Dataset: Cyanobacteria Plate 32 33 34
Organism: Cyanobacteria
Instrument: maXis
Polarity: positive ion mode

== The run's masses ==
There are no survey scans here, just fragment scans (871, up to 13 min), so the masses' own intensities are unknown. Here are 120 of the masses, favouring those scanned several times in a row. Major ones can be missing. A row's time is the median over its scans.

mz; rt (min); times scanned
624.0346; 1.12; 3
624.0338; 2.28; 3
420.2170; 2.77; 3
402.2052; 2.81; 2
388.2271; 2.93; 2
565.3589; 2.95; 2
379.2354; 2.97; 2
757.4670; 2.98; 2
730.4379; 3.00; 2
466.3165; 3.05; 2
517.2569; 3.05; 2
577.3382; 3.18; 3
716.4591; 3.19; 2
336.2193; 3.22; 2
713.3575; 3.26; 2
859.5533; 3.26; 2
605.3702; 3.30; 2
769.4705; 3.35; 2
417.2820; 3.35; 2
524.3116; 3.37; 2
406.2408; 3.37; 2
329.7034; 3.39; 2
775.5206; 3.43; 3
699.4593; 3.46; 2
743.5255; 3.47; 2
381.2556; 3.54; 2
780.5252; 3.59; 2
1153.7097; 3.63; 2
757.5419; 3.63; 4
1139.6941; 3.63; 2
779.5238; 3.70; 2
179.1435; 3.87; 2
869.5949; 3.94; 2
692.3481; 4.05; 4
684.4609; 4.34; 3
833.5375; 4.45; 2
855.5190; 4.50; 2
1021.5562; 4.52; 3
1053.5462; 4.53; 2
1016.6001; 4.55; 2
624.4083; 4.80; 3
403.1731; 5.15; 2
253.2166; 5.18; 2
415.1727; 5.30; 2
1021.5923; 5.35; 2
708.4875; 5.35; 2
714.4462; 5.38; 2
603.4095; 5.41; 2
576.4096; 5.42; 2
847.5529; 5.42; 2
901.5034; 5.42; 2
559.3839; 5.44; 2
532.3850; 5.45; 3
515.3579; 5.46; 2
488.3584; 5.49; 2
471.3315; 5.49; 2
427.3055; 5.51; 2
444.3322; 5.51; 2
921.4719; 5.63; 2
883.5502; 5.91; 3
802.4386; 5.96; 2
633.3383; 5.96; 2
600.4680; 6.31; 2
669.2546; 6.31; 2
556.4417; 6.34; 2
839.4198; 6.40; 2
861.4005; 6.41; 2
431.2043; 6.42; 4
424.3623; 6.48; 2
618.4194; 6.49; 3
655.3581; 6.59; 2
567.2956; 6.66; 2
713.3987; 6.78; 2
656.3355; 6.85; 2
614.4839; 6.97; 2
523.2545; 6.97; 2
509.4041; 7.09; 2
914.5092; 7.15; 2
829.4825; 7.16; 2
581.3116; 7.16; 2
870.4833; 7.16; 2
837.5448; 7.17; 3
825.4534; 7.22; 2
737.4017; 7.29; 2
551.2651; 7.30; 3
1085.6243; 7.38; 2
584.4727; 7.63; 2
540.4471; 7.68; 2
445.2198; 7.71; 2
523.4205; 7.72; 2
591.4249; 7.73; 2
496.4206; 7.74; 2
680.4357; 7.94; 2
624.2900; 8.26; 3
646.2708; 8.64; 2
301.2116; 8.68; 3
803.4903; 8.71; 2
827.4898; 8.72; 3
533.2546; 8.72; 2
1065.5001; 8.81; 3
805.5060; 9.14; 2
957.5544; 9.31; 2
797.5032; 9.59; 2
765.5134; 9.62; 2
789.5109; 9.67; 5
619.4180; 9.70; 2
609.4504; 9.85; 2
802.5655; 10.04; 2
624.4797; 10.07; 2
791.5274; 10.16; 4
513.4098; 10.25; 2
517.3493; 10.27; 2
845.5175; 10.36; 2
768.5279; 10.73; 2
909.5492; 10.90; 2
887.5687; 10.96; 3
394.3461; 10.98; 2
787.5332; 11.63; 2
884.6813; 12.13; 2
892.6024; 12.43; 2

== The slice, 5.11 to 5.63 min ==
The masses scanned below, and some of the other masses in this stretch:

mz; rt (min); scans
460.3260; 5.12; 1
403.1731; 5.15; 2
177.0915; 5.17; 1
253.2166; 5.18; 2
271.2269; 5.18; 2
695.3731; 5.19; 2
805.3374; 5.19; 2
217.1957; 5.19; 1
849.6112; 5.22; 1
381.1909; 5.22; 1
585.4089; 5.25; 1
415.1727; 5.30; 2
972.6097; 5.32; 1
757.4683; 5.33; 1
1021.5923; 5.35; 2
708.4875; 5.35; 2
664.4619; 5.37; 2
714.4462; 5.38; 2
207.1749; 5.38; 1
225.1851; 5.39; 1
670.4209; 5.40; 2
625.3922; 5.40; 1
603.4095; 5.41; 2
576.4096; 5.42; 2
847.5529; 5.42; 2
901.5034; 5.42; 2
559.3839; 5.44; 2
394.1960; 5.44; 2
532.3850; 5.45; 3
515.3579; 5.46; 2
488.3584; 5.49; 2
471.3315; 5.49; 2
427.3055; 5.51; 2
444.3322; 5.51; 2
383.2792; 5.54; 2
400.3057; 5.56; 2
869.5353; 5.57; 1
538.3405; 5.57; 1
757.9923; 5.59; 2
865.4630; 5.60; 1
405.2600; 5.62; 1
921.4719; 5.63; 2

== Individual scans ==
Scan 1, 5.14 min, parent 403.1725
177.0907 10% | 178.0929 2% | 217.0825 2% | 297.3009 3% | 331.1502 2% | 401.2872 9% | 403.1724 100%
Ion C20H28NaO7+, likely [M+Na]+ of C20H28O7; structure open. Confidence 0.77.
Structure candidates for C20H28O7 [M+Na]+, most likely first:
CCCc1cccc(OC)c1C(=O)OC(C(=O)OC(C)C(=O)O)C(C)CC (in silico) (0.12)
other (0.88)

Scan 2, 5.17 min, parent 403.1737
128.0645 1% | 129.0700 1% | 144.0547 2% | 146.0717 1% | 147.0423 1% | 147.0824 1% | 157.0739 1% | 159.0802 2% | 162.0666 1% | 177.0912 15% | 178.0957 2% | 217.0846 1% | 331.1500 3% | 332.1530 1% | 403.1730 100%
Ion C20H28NaO7+, likely [M+Na]+ of C20H28O7; structure open. Confidence 0.76. Likely class: Benzene and substituted derivatives.
Structure candidates for C20H28O7 [M+Na]+, most likely first:
CCCc1cccc(OC)c1C(=O)OC(C(=O)OC(C)C(=O)O)C(C)CC (in silico) (0.12)
other (0.88)

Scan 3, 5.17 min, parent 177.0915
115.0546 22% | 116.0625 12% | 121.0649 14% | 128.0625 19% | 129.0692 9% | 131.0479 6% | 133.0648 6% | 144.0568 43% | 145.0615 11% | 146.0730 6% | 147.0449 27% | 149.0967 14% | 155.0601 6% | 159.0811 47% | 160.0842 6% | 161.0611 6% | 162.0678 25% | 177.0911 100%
Composition C11H13O2+; not identified further. May be an in-source fragment. Confidence 1.00.

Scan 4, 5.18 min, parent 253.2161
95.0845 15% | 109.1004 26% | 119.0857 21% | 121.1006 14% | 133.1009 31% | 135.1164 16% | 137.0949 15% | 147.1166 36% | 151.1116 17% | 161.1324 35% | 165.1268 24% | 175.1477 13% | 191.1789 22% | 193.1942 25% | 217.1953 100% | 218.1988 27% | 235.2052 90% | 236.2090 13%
Composition C16H29O2+; not identified further. Confidence 1.00.

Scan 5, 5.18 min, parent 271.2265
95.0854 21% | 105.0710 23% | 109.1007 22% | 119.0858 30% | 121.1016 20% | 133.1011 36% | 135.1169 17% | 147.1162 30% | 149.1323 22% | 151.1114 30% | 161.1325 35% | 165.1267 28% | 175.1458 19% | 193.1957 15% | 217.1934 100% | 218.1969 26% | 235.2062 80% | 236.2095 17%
Ion C16H31O3+, likely [M+H]+ of C16H30O3; structure open.

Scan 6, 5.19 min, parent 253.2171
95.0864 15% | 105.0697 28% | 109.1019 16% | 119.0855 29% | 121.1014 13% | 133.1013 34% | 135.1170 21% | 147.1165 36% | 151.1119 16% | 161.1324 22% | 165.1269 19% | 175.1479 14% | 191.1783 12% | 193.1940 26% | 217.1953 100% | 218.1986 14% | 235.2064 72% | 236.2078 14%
Appears at about the same time as scan 5, and together they fit one molecule, C16H30O3, as [M+H]+ there and [M+H-H2O]+ here. That would make the ion C16H29O2+.
Structure candidates for C16H28O2 [M+H]+, most likely first:
5-[(Z)-dodec-5-enyl]oxolan-2-one, CCCCCCC=CCCCCC1CCC(=O)O1 (0.17)
6-[(Z)-undec-4-enyl]oxan-2-one, CCCCCCC=CCCCC1CCCC(=O)O1 (0.04)
12-pentyl-1-oxacyclododec-7-en-2-one, CCCCCC1CCCC=CCCCCC(=O)O1 (0.03)
other (0.76)

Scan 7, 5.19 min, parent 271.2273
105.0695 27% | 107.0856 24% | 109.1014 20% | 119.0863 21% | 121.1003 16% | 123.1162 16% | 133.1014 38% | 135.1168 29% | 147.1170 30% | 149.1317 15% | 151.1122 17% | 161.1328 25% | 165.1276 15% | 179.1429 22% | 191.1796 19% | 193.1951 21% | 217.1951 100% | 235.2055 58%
Tentatively the lipid FA 16:1;O (C16H30O3, [M+H]+). Confidence 0.54.

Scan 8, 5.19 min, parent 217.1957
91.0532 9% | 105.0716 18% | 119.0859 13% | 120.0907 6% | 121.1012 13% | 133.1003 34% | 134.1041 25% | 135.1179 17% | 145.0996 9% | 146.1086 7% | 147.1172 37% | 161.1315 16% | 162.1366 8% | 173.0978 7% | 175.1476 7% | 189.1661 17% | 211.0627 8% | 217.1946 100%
Composition C16H25+; not identified further. May be an in-source fragment. Confidence 1.00.

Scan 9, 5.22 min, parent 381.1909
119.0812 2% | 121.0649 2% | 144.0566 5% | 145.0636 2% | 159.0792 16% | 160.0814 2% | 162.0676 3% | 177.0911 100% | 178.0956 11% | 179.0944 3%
Elutes with scan 1, and the two masses fit one molecule, C20H28O7, as [M+Na]+ there and [M+H]+ here. So this ion is probably C20H29O7+.

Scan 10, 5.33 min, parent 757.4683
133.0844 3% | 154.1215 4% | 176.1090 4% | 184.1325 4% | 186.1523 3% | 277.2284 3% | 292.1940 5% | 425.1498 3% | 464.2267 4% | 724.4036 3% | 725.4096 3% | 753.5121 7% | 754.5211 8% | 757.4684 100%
Composition C38H70NaO13+; not identified further. Another ion of the same compound would help confirm this.

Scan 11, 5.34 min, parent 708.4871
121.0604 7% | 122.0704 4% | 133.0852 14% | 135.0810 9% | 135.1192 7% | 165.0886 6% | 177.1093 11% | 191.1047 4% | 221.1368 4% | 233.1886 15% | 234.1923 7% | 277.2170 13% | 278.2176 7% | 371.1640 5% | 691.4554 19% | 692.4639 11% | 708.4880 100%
Composition C36H70NO12+; not identified further. A better scan would help confirm this.

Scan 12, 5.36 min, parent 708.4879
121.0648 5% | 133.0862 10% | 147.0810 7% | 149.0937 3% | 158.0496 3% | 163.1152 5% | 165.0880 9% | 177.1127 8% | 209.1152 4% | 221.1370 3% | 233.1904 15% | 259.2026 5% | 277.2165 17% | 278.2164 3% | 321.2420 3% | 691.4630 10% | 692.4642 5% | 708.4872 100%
Ion C36H70NO12+, likely [M+NH4]+ of C36H66O12; structure open. Confidence 0.95.
Structure candidates for C36H66O12 [M+NH4]+, most likely first:
Octoxynol-11, CC(C)(C)CC(C)(C)c1ccc(OCCOCCOCCOCCOCCOCCOCCOCCOCCOCCOCCO)cc1 (0.51)
CCCCCCCCc1ccc(OCCOCCOCCOCCOCCOCCOCCOCCOCCOCCOCCO)cc1 (0.11)
other (0.38)

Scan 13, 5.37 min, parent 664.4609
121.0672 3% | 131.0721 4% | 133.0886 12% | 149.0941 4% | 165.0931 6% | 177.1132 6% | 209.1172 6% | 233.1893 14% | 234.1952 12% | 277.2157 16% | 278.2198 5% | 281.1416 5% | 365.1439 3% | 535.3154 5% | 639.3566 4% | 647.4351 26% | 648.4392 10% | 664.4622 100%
Composition C34H66NO11+; not identified further. Confidence 0.99. Likely class: Benzene and substituted derivatives.

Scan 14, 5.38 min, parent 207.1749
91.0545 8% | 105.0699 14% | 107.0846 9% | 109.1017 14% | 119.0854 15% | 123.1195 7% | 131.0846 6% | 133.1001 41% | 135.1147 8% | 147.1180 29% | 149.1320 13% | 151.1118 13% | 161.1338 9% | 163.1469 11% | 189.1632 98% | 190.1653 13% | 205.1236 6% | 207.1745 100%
Composition C14H23O+; not identified further. Confidence 1.00.

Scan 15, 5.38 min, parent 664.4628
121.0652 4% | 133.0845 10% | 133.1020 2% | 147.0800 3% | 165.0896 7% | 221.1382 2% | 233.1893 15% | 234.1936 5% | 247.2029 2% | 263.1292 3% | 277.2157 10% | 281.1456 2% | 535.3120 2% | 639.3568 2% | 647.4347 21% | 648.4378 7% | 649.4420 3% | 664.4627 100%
[M+NH4]+ of C34H62O11; best candidate, uncertain: Oxtoxynol-10, CC(C)(C)CC(C)(C)c1ccc(OCCOCCOCCOCCOCCOCCOCCOCCOCCOCCO)cc1. Confidence 0.58.
Structure candidates for C34H62O11 [M+NH4]+, most likely first:
Oxtoxynol-10, CC(C)(C)CC(C)(C)c1ccc(OCCOCCOCCOCCOCCOCCOCCOCCOCCOCCO)cc1 (0.58)
CCCCCCCCc1ccc(OCCOCCOCCOCCOCCOCCOCCOCCOCCOCCO)cc1 (0.10)
CCCCCC(C)(C)c1ccc(OCCOCCOCCOCCOCCOCCOCCOCCOCCOCCO)cc1 (0.04)
other (0.28)

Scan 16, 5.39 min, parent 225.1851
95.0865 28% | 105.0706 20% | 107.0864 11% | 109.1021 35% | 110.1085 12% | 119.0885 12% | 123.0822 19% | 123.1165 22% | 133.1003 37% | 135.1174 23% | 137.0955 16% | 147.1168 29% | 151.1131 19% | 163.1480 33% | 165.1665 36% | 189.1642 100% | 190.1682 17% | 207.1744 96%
Ion C14H25O2+, likely [M+H]+ of C14H24O2; structure open. Confidence 0.80.

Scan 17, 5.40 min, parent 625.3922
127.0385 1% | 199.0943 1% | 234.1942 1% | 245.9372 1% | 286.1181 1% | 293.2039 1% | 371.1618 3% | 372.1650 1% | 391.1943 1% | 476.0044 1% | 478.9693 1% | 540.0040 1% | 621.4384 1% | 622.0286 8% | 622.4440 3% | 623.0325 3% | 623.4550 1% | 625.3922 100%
Ion formula probably C34H57O10+. The call may need more than this one scan.

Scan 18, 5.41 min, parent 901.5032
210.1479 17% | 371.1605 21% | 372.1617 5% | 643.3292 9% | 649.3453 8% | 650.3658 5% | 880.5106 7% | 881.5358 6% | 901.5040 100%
Ion C47H70N6NaO10+, likely [M+Na]+ of C47H70N6O10; structure open. Another ion of the same compound would help confirm this. Confidence 0.75.

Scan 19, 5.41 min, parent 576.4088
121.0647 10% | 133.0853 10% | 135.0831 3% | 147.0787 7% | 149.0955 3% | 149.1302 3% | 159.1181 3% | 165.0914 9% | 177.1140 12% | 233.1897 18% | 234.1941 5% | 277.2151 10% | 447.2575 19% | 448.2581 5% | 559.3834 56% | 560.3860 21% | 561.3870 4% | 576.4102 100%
Composition C30H58NO9+; not identified further. Confidence 1.00.

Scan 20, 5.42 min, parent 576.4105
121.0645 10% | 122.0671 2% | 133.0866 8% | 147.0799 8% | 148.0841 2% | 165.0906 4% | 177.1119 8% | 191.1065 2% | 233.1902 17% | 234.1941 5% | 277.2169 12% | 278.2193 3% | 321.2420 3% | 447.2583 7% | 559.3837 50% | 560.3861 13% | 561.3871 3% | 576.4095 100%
[M+NH4]+ of C30H54O9, probably Anapoe-X-114, CC(C)(C)CC(C)(C)c1ccc(OCCOCCOCCOCCOCCOCCOCCOCCO)cc1. Confidence 0.73.
Structure candidates for C30H54O9 [M+NH4]+, most likely first:
Anapoe-X-114, CC(C)(C)CC(C)(C)c1ccc(OCCOCCOCCOCCOCCOCCOCCOCCO)cc1 (0.73)
CCCCCCCCc1ccc(OCCOCCOCCOCCOCCOCCOCCOCCO)cc1 (0.04)
other (0.23)

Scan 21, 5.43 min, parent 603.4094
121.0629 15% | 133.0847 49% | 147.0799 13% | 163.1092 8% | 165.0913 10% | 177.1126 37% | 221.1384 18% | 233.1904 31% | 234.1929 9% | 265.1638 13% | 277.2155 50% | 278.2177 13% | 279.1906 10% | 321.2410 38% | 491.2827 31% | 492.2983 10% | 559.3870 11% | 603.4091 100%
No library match. No confident formula.

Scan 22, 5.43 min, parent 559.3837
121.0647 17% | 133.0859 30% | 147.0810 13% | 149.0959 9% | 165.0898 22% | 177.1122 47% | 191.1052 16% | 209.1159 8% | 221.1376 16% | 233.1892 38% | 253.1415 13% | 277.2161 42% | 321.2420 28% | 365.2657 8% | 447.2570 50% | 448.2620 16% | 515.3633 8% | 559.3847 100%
Elutes with scan 20, and the two masses fit one molecule, C30H54O9, as [M+NH4]+ there and [M+H]+ here. That would make the ion C30H55O9+.
Structure candidates for C30H54O9 [M+H]+, most likely first:
Anapoe-X-114, CC(C)(C)CC(C)(C)c1ccc(OCCOCCOCCOCCOCCOCCOCCOCCO)cc1 (0.46)
other (0.54)

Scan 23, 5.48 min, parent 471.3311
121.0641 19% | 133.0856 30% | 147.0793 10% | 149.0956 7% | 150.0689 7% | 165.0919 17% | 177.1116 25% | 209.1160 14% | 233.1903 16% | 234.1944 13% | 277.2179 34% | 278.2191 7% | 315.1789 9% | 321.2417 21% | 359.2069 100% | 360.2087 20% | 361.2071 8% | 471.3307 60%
[M+H]+ of C26H46O7; best candidate, uncertain: CC(C)(C)CC(C)(C)c1ccc(OCCOCCOCCOCCOCCOCCO)cc1. Confidence 0.60.
Structure candidates for C26H46O7 [M+H]+, most likely first:
CC(C)(C)CC(C)(C)c1ccc(OCCOCCOCCOCCOCCOCCO)cc1 (0.60)
other (0.40)

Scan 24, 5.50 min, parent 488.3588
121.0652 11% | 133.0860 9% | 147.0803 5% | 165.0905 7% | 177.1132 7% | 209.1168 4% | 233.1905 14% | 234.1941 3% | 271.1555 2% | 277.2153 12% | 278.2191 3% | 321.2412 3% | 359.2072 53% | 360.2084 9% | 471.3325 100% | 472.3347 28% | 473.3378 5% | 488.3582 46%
Comes out with scan 23, and together they fit one molecule, C26H46O7, as [M+H]+ there and [M+NH4]+ here. [M+NH4]+ of C26H46O7, probably CC(C)(C)CC(C)(C)c1ccc(OCCOCCOCCOCCOCCOCCO)cc1. Confidence 0.76.
Structure candidates for C26H46O7 [M+NH4]+, most likely first:
CC(C)(C)CC(C)(C)c1ccc(OCCOCCOCCOCCOCCOCCO)cc1 (0.76)
other (0.24)

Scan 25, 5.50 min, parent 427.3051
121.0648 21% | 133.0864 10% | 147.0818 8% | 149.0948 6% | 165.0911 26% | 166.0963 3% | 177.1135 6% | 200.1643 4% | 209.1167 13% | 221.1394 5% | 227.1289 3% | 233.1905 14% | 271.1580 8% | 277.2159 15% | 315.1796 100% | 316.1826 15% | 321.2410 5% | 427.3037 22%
[M+H]+ of C24H42O6, probably CC(C)(C)CC(C)(C)c1ccc(OCCOCCOCCOCCOCCO)cc1. Confidence 0.73.
Structure candidates for C24H42O6 [M+H]+, most likely first:
CC(C)(C)CC(C)(C)c1ccc(OCCOCCOCCOCCOCCO)cc1 (0.73)
other (0.27)

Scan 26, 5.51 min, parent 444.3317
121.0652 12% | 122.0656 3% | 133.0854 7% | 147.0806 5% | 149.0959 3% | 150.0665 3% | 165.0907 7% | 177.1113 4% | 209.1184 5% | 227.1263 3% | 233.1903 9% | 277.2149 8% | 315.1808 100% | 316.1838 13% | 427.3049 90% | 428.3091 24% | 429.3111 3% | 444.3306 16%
Comes out with scan 25, and together they fit one molecule, C24H42O6, as [M+H]+ there and [M+NH4]+ here. [M+NH4]+ of C24H42O6, probably CC(C)(C)CC(C)(C)c1ccc(OCCOCCOCCOCCOCCO)cc1. Confidence 0.75. Likely class: Benzene and substituted derivatives.
Structure candidates for C24H42O6 [M+NH4]+, most likely first:
CC(C)(C)CC(C)(C)c1ccc(OCCOCCOCCOCCOCCO)cc1 (0.75)
CCCCCC(C)(C)c1ccc(OCCOCCOCCOCCOCCO)cc1 (0.05)
other (0.20)

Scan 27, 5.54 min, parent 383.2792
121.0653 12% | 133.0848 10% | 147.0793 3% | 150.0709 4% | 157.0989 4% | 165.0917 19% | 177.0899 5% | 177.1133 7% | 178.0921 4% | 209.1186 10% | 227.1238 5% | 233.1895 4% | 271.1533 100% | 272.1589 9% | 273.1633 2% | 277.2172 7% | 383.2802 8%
[M+H]+ of C22H38O5, probably Triton X-45(n=4), CC(C)(C)CC(C)(C)c1ccc(OCCOCCOCCOCCO)cc1. Confidence 0.72.
Structure candidates for C22H38O5 [M+H]+, most likely first:
Triton X-45(n=4), CC(C)(C)CC(C)(C)c1ccc(OCCOCCOCCOCCO)cc1 (0.72)
other (0.28)

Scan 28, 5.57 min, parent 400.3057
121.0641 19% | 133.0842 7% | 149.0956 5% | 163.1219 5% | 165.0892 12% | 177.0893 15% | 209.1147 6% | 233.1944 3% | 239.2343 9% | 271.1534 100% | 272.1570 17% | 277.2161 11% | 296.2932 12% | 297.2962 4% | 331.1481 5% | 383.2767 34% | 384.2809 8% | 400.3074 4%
Elutes with scan 27, and the two masses fit one molecule, C22H38O5, as [M+H]+ there and [M+NH4]+ here. That would make the ion C22H42NO5+.

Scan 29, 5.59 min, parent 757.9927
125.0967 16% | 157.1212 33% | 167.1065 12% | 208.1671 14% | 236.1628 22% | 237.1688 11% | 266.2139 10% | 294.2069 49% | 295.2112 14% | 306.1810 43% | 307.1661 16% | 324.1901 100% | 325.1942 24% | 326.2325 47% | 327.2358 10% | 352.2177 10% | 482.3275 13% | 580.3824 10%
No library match. No confident formula. By mass alone: 125.0967 C8H13O+.

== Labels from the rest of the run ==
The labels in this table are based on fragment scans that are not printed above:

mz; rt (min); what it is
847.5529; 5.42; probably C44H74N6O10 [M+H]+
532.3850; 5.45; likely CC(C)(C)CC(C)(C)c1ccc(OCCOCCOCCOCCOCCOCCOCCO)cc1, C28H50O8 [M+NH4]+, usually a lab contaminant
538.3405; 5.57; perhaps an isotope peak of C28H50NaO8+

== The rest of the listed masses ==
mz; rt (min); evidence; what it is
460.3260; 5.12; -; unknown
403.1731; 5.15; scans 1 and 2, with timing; probably [M+Na]+ of the molecule that gives 381.1909 (C20H28O7)
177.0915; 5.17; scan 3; C11H13O2+
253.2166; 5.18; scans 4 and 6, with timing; probably [M+H-H2O]+ of the molecule that gives 271.2269 (tentatively FA 16:1;O)
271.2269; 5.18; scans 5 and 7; tentatively FA 16:1;O, C16H30O3 [M+H]+
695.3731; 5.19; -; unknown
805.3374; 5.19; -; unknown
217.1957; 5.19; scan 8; C16H25+
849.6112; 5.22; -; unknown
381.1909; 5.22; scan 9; probably C20H28O7 [M+H]+
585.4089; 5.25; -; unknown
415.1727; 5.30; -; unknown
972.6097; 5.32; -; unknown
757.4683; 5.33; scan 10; probably C38H70NaO13+
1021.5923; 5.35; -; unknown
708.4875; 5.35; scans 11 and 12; probably C36H66O12 [M+NH4]+
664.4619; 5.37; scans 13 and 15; tentatively Oxtoxynol-10, C34H62O11 [M+NH4]+, usually a lab contaminant
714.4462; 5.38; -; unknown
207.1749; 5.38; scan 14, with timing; probably [M+H-H2O]+ of the molecule that gives 225.1851 (C14H24O2)
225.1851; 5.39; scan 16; probably C14H24O2 [M+H]+
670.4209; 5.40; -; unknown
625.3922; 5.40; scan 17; tentatively C34H57O10+
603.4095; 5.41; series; likely a PEG-type polymer or detergent, in a series with steps of C2H4O
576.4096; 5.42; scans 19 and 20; likely Anapoe-X-114, C30H54O9 [M+NH4]+, usually a lab contaminant
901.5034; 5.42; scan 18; probably C47H70N6O10 [M+Na]+
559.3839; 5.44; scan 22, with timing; probably [M+H]+ of the molecule that gives 576.4096 (likely Anapoe-X-114), usually a lab contaminant
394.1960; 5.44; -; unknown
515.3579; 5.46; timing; probably [M+H]+ of the molecule that gives 532.3850 (C28H50O8), usually a lab contaminant
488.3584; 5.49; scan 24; likely CC(C)(C)CC(C)(C)c1ccc(OCCOCCOCCOCCOCCOCCO)cc1, C26H46O7 [M+NH4]+, usually a lab contaminant
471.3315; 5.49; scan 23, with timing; probably [M+H]+ of the molecule that gives 488.3584 (C26H46O7), usually a lab contaminant
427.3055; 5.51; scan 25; likely CC(C)(C)CC(C)(C)c1ccc(OCCOCCOCCOCCOCCO)cc1, C24H42O6 [M+H]+, usually a lab contaminant
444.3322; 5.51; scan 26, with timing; probably [M+NH4]+ of the molecule that gives 427.3055 (likely CC(C)(C)CC(C)(C)c1ccc(OCCOCCOCCOCCOCCO)cc1), usually a lab contaminant
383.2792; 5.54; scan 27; likely Triton X-45(n=4), C22H38O5 [M+H]+, usually a lab contaminant
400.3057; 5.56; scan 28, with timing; probably [M+NH4]+ of the molecule that gives 383.2792 (likely Triton X-45(n=4)), usually a lab contaminant
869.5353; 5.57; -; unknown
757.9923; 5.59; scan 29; unknown
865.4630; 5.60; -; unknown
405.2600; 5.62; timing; probably [M+Na]+ of the molecule that gives 383.2792 (likely Triton X-45(n=4)), usually a lab contaminant
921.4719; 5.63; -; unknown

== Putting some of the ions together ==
- At 5.18 min, 2 masses probably come from one molecule, tentatively FA 16:1;O (C16H30O3): 271.2269 [M+H]+ and 253.2166 [M+H-H2O]+.
- At 5.22 min, 2 masses probably come from one molecule, C20H28O7: 381.1909 [M+H]+ and 403.1731 [M+Na]+.
- At 5.39 min, 2 masses probably come from one molecule, C14H24O2: 225.1851 [M+H]+ and 207.1749 [M+H-H2O]+.
- At 5.42 min, 2 masses probably come from one molecule, likely Anapoe-X-114 (C30H54O9), usually a lab contaminant: 576.4096 [M+NH4]+ and 559.3839 [M+H]+.
- At 5.45 min, 2 masses probably come from one molecule, likely CC(C)(C)CC(C)(C)c1ccc(OCCOCCOCCOCCOCCOCCOCCO)cc1 (C28H50O8), usually a lab contaminant: 532.3850 [M+NH4]+ and 515.3579 [M+H]+.
- At 5.49 min, 2 masses probably come from one molecule, likely CC(C)(C)CC(C)(C)c1ccc(OCCOCCOCCOCCOCCOCCO)cc1 (C26H46O7), usually a lab contaminant: 488.3584 [M+NH4]+ and 471.3315 [M+H]+.
- At 5.51 min, 2 masses probably come from one molecule, likely CC(C)(C)CC(C)(C)c1ccc(OCCOCCOCCOCCOCCO)cc1 (C24H42O6), usually a lab contaminant: 427.3055 [M+H]+ and 444.3322 [M+NH4]+.
- At 5.54 min, 3 masses probably come from one molecule, likely Triton X-45(n=4) (C22H38O5), usually a lab contaminant: 383.2792 [M+H]+, 405.2600 [M+Na]+ and 400.3057 [M+NH4]+.